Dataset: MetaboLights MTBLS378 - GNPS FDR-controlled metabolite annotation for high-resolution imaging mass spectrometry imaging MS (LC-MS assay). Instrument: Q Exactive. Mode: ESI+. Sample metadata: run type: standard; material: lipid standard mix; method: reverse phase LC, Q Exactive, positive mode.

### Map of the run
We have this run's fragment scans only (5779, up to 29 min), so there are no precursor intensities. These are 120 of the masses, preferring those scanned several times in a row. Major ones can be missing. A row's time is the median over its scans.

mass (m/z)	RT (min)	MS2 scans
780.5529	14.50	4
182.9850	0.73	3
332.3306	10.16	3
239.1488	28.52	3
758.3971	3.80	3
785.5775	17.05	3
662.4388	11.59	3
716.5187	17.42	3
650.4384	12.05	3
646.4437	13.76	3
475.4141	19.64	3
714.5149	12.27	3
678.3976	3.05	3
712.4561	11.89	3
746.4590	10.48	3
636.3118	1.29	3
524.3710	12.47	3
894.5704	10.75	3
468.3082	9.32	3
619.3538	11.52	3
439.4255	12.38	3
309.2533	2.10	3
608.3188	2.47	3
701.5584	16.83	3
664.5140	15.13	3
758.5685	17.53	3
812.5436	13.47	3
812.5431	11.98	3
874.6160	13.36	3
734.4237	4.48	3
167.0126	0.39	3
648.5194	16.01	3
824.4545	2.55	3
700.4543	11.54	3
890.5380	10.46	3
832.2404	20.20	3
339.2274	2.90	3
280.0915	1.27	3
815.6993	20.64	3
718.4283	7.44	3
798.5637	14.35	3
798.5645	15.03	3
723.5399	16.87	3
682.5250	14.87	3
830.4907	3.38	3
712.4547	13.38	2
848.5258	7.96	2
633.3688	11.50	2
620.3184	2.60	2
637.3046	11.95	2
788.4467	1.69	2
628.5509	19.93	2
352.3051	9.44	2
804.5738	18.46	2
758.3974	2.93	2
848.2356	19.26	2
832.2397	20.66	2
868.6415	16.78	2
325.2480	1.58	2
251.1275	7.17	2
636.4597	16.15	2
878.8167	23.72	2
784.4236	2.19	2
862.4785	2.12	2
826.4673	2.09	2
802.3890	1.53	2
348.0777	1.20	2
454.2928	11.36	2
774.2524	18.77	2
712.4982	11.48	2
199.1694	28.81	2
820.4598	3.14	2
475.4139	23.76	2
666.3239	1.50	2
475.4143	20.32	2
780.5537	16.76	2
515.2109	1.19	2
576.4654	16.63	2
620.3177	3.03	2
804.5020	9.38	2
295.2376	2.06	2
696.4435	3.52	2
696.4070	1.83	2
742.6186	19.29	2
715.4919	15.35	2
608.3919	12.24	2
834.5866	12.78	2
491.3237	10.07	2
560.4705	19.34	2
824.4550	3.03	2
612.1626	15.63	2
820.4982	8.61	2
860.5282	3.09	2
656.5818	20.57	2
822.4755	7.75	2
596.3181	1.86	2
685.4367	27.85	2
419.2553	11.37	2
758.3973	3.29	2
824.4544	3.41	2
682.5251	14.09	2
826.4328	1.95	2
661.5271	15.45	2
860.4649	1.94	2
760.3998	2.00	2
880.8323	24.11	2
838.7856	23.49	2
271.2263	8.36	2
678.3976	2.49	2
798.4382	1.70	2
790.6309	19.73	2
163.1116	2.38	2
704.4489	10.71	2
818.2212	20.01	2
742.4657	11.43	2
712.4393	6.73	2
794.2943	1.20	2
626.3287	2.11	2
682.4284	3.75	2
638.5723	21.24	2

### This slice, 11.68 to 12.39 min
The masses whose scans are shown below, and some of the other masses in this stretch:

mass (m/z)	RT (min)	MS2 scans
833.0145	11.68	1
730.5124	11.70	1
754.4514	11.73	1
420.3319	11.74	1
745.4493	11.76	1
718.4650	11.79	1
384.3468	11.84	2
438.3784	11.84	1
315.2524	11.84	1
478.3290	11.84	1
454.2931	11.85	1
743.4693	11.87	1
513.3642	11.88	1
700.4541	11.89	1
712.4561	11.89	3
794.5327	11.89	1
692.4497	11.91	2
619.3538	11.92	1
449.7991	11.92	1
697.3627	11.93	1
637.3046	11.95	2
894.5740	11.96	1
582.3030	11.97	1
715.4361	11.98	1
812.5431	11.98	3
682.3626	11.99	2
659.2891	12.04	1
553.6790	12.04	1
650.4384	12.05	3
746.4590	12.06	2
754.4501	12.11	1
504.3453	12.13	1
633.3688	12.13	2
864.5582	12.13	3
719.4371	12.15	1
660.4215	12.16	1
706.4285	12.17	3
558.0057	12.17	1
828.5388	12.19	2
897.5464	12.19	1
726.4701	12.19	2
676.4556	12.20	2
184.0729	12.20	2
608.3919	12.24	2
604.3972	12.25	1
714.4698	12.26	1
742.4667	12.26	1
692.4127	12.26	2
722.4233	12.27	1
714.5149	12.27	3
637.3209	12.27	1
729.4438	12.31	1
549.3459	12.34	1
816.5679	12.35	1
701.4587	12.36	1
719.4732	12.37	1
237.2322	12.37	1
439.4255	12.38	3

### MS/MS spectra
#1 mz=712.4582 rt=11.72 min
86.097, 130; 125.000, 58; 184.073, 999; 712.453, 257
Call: Composition C38H67NO9P+; not identified further.
Assigned peaks:
  86.097 = C5H12N+
  712.453 = C38H67NO9P+ precursor

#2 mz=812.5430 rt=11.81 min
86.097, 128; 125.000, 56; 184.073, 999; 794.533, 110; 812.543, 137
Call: Likely formula C44H78NO10P ([M+H]+, ion C44H79NO10P+). Class: Glycerophospholipids.
Assigned peaks:
  86.097 = C5H12N+
  794.533 = C44H77NO9P+ loss of H2O
  812.543 = C44H79NO10P+ precursor

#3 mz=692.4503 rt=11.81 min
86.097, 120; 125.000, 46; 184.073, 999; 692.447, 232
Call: Best ion formula, uncertain: C35H67NO10P+.
Assigned peaks:
  86.097 = C5H12N+
  692.447 = C35H67NO10P+ precursor

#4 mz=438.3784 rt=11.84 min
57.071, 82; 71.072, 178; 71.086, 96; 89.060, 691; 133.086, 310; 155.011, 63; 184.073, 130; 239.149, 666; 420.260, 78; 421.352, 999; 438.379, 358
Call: Likely formula C23H48O6 ([M+NH4]+, ion C23H52NO6+). Class: Organooxygen compounds.
Assigned peaks:
  57.071 = C4H9+
  71.086 = C5H11+
  239.149 = C10H23O6+
  421.352 = C23H49O6+ loss of NH3
  438.379 = C23H52NO6+ precursor

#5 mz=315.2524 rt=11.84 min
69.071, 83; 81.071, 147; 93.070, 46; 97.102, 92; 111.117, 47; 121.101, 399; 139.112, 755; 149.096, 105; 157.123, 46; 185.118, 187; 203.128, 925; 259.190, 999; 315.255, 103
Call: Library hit: Dibutyl sebacate; C18H34O4; [M+H]+; CCCCOC(=O)CCCCCCCCC(=O)OCCCC. Belongs to Lipids and lipid-like molecules > Fatty Acyls.
Assigned peaks:
  69.071 = C5H9+
  81.071 = C6H9+
  93.070 = C7H9+
  97.102 = C7H13+
  111.117 = C8H15+
  121.101 = C9H13+
  139.112 = C9H15O+
  149.096 = C10H13O+
  157.123 = C9H17O2+ (*CCCCC(=O)OCCCC)
  185.118 = C10H17O3+
  203.128 = C10H19O4+
  315.255 = C18H35O4+ precursor

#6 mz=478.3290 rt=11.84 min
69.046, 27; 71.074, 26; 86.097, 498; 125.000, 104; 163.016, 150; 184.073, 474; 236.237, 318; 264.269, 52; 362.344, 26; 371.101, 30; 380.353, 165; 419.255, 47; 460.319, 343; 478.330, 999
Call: Tentatively the lipid CerP 24:1;O2 (C24H48NO6P, [M+H]+).
Assigned peaks:
  86.097 = C5H12N+
  163.016 = C5H8O4P+
  264.269 = C18H34N+
  380.353 = C24H46NO2+ loss of H3PO4
  460.319 = C24H47NO5P+ loss of H2O
  478.330 = C24H49NO6P+ precursor

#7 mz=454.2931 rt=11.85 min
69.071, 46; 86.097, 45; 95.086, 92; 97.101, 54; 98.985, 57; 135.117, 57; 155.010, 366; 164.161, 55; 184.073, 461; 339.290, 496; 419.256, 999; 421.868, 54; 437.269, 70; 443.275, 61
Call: Composition C21H45NO7P+; not identified further. Class: Glycerophospholipids.
Assigned peaks:
  69.071 = C5H9+
  95.086 = C7H11+
  97.101 = C7H13+
  98.985 = H4O4P+
  135.117 = C10H15+
  155.010 = C3H8O5P+
  419.256 = C21H40O6P+ loss of H2O + NH3
  437.269 = C21H42O7P+ loss of NH3

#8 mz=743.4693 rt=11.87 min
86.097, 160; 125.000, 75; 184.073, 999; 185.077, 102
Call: Tentatively the lipid PS 33:4 (C39H68NO10P, [M+H]+). What was isolated is the M+1 isotope of that ion.

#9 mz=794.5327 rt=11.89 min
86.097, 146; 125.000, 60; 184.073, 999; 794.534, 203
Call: Likely the lipid PC 36:6;O (C44H76NO9P, [M+H]+).
Assigned peaks:
  86.097 = C5H12N+
  794.534 = C44H77NO9P+ precursor

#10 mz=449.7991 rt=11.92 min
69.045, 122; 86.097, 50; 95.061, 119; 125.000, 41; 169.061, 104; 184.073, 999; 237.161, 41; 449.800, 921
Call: Small ions: 169.061 C7H9N2O3+, 95.061 C5H7N2+, 86.097 C5H12N+, 69.045 C3H5N2+. No formula scored well. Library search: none.

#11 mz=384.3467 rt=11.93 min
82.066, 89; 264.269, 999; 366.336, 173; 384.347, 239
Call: Tentatively the lipid Cer 23:1;O2 (C23H45NO3, [M+H]+).
Assigned peaks:
  82.066 = C5H8N+
  264.269 = C18H34N+
  384.347 = C23H46NO3+ precursor

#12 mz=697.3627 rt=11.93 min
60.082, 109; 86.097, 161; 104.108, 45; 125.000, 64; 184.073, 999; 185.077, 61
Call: Small ions: 86.097 C5H12N+, 60.082 C3H10N+. No formula scored well. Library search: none.

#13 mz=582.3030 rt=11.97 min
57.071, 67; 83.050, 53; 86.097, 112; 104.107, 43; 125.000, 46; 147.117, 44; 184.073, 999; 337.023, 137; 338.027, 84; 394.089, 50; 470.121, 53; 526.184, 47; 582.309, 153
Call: Small ions: 86.097 C5H12N+, 83.050 C5H7O+. No formula scored well. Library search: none.

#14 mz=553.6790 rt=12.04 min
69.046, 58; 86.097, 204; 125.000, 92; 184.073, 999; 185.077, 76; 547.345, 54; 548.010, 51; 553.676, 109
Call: Small ions: 86.097 C5H12N+, 69.046 C3H5N2+. No formula scored well. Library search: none.

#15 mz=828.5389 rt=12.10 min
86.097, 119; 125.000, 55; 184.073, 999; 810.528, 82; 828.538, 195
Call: Likely the lipid PC 36:5;O3 (C44H78NO11P, [M+H]+).
Assigned peaks:
  86.097 = C5H12N+
  828.538 = C44H79NO11P+ precursor

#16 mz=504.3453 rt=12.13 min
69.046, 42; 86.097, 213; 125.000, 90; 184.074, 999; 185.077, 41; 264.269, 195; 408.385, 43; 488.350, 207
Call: Composition C26H51NO6P+; not identified further. Class: Glycerophospholipids.
Assigned peaks:
  86.097 = C5H12N+
  264.269 = C18H34N+
  408.385 = C26H50NO2+ loss of HO4P
Possible structures for C26H50NO6P [M+H]+ (probability):
  CCCCCC=CCC=CCCCCCCCC1OCC(COP(=O)([O-])OCC[N+](C)(C)C)O1 (0.07)
  something else (0.93)

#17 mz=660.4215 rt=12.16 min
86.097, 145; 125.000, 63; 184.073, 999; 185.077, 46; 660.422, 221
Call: Tentatively the lipid PC 26:2;O2 (C34H64NO10P, [M+H-H2O]+).
Assigned peaks:
  86.097 = C5H12N+
  660.422 = C34H63NO9P+ precursor

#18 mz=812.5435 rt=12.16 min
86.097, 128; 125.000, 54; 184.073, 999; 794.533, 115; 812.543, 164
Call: Likely formula C44H78NO10P ([M+H]+, ion C44H79NO10P+). Class: Glycerophospholipids.
Assigned peaks:
  86.097 = C5H12N+
  812.543 = C44H79NO10P+ precursor

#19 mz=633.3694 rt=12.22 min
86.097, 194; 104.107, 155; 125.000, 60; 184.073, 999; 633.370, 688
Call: Small ions: 104.107 C5H14NO+, 86.097 C5H12N+. No formula scored well. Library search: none.

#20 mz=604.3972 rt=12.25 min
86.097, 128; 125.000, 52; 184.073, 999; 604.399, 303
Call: Best ion formula, uncertain: C31H59NO8P+. Class: Glycerophospholipids.
Assigned peaks:
  86.097 = C5H12N+
  604.399 = C31H59NO8P+ precursor

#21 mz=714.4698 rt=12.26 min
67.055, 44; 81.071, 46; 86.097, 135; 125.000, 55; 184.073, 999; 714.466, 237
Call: Composition C38H69NO9P+; not identified further. Class: Glycerophospholipids.
Assigned peaks:
  67.055 = C5H7+
  81.071 = C6H9+
  86.097 = C5H12N+
  714.466 = C38H69NO9P+ precursor

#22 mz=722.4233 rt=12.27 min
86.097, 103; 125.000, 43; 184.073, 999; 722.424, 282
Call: Small ions: 86.097 C5H12N+. Ranked ion formulas (unconfirmed): C35H65NO12P+ 0.90. If right, neutral C35H64NO12P, [M+H]+. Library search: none.

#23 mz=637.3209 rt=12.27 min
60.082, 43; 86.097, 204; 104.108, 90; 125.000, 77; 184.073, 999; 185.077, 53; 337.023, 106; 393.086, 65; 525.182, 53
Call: Small ions: 104.108 C5H14NO+, 86.097 C5H12N+. No formula scored well. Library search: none.

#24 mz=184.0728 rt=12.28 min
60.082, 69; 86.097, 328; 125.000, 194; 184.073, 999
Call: Composition C5H15NO4P+; not identified further. Possibly formed in the source.
Assigned peaks:
  60.082 = C3H10N+
  86.097 = C5H12N+ loss of H3PO4

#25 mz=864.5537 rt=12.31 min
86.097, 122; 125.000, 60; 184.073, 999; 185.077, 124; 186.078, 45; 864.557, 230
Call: Level 4: C51H79NO8P+.
Assigned peaks:
  86.097 = C5H12N+
  864.557 = C51H79NO8P+ precursor

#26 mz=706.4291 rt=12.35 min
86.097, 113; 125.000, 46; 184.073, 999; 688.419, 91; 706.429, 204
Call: Best ion formula, uncertain: C35H65NO11P+.
Assigned peaks:
  86.097 = C5H12N+
  688.419 = C35H63NO10P+ loss of H2O
  706.429 = C35H65NO11P+ precursor

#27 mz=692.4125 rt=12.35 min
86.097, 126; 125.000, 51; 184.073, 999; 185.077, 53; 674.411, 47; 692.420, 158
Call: Likely formula C34H62NO11P ([M+H]+, ion C34H63NO11P+). Class: Glycerophospholipids.
Assigned peaks:
  86.097 = C5H12N+
  692.420 = C34H63NO11P+ precursor

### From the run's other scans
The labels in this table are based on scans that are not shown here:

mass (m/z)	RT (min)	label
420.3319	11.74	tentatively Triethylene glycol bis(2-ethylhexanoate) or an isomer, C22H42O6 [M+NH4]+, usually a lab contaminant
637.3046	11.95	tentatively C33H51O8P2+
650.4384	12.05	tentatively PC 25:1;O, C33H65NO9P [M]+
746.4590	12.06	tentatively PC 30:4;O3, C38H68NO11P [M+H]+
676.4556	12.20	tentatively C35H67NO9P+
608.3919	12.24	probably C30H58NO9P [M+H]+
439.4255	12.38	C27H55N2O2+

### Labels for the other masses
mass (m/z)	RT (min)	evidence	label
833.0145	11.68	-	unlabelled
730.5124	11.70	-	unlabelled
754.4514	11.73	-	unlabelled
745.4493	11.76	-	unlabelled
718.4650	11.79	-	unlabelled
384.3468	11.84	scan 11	tentatively Cer 23:1;O2, C23H45NO3 [M+H]+
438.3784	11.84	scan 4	probably C23H48O6 [M+NH4]+
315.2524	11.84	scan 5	putatively Dibutyl sebacate, C18H34O4 [M+H]+, usually a lab contaminant
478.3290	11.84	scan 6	tentatively CerP 24:1;O2, C24H48NO6P [M+H]+
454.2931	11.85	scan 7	C21H45NO7P+
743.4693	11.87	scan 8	perhaps an isotope peak of C39H69NO10P+
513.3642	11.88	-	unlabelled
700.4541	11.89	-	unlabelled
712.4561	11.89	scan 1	C38H67NO9P+
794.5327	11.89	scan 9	likely PC 36:6;O, C44H76NO9P [M+H]+
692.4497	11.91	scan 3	tentatively C35H67NO10P+
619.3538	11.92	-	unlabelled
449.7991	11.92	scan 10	unlabelled
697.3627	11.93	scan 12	unlabelled
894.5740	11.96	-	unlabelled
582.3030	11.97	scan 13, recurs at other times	unlabelled (perhaps background, or a peak's tail)
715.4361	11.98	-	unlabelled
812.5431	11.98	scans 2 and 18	probably C44H78NO10P [M+H]+
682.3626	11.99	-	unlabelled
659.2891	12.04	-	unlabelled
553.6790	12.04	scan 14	unlabelled
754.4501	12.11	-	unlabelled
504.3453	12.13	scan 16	C26H51NO6P+
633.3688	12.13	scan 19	unlabelled
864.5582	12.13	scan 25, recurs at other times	C51H79NO8P+ (perhaps background, or a peak's tail)
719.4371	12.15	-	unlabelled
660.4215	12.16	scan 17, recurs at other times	tentatively PC 26:2;O2, C34H64NO10P [M+H-H2O]+ (perhaps background, or a peak's tail)
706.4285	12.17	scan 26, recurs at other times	tentatively C35H65NO11P+ (perhaps background, or a peak's tail)
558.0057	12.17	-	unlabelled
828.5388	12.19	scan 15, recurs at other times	likely PC 36:5;O3, C44H78NO11P [M+H]+ (perhaps background, or a peak's tail)
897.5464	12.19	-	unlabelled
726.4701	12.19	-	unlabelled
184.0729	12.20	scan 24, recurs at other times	C5H15NO4P+ (perhaps background, or a peak's tail)
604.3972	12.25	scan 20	tentatively C31H59NO8P+
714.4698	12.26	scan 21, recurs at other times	C38H69NO9P+ (perhaps background, or a peak's tail)
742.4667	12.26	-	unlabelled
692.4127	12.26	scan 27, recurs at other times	probably C34H62NO11P [M+H]+ (perhaps background, or a peak's tail)
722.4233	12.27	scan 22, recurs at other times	unlabelled (perhaps background, or a peak's tail)
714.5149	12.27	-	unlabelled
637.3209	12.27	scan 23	unlabelled
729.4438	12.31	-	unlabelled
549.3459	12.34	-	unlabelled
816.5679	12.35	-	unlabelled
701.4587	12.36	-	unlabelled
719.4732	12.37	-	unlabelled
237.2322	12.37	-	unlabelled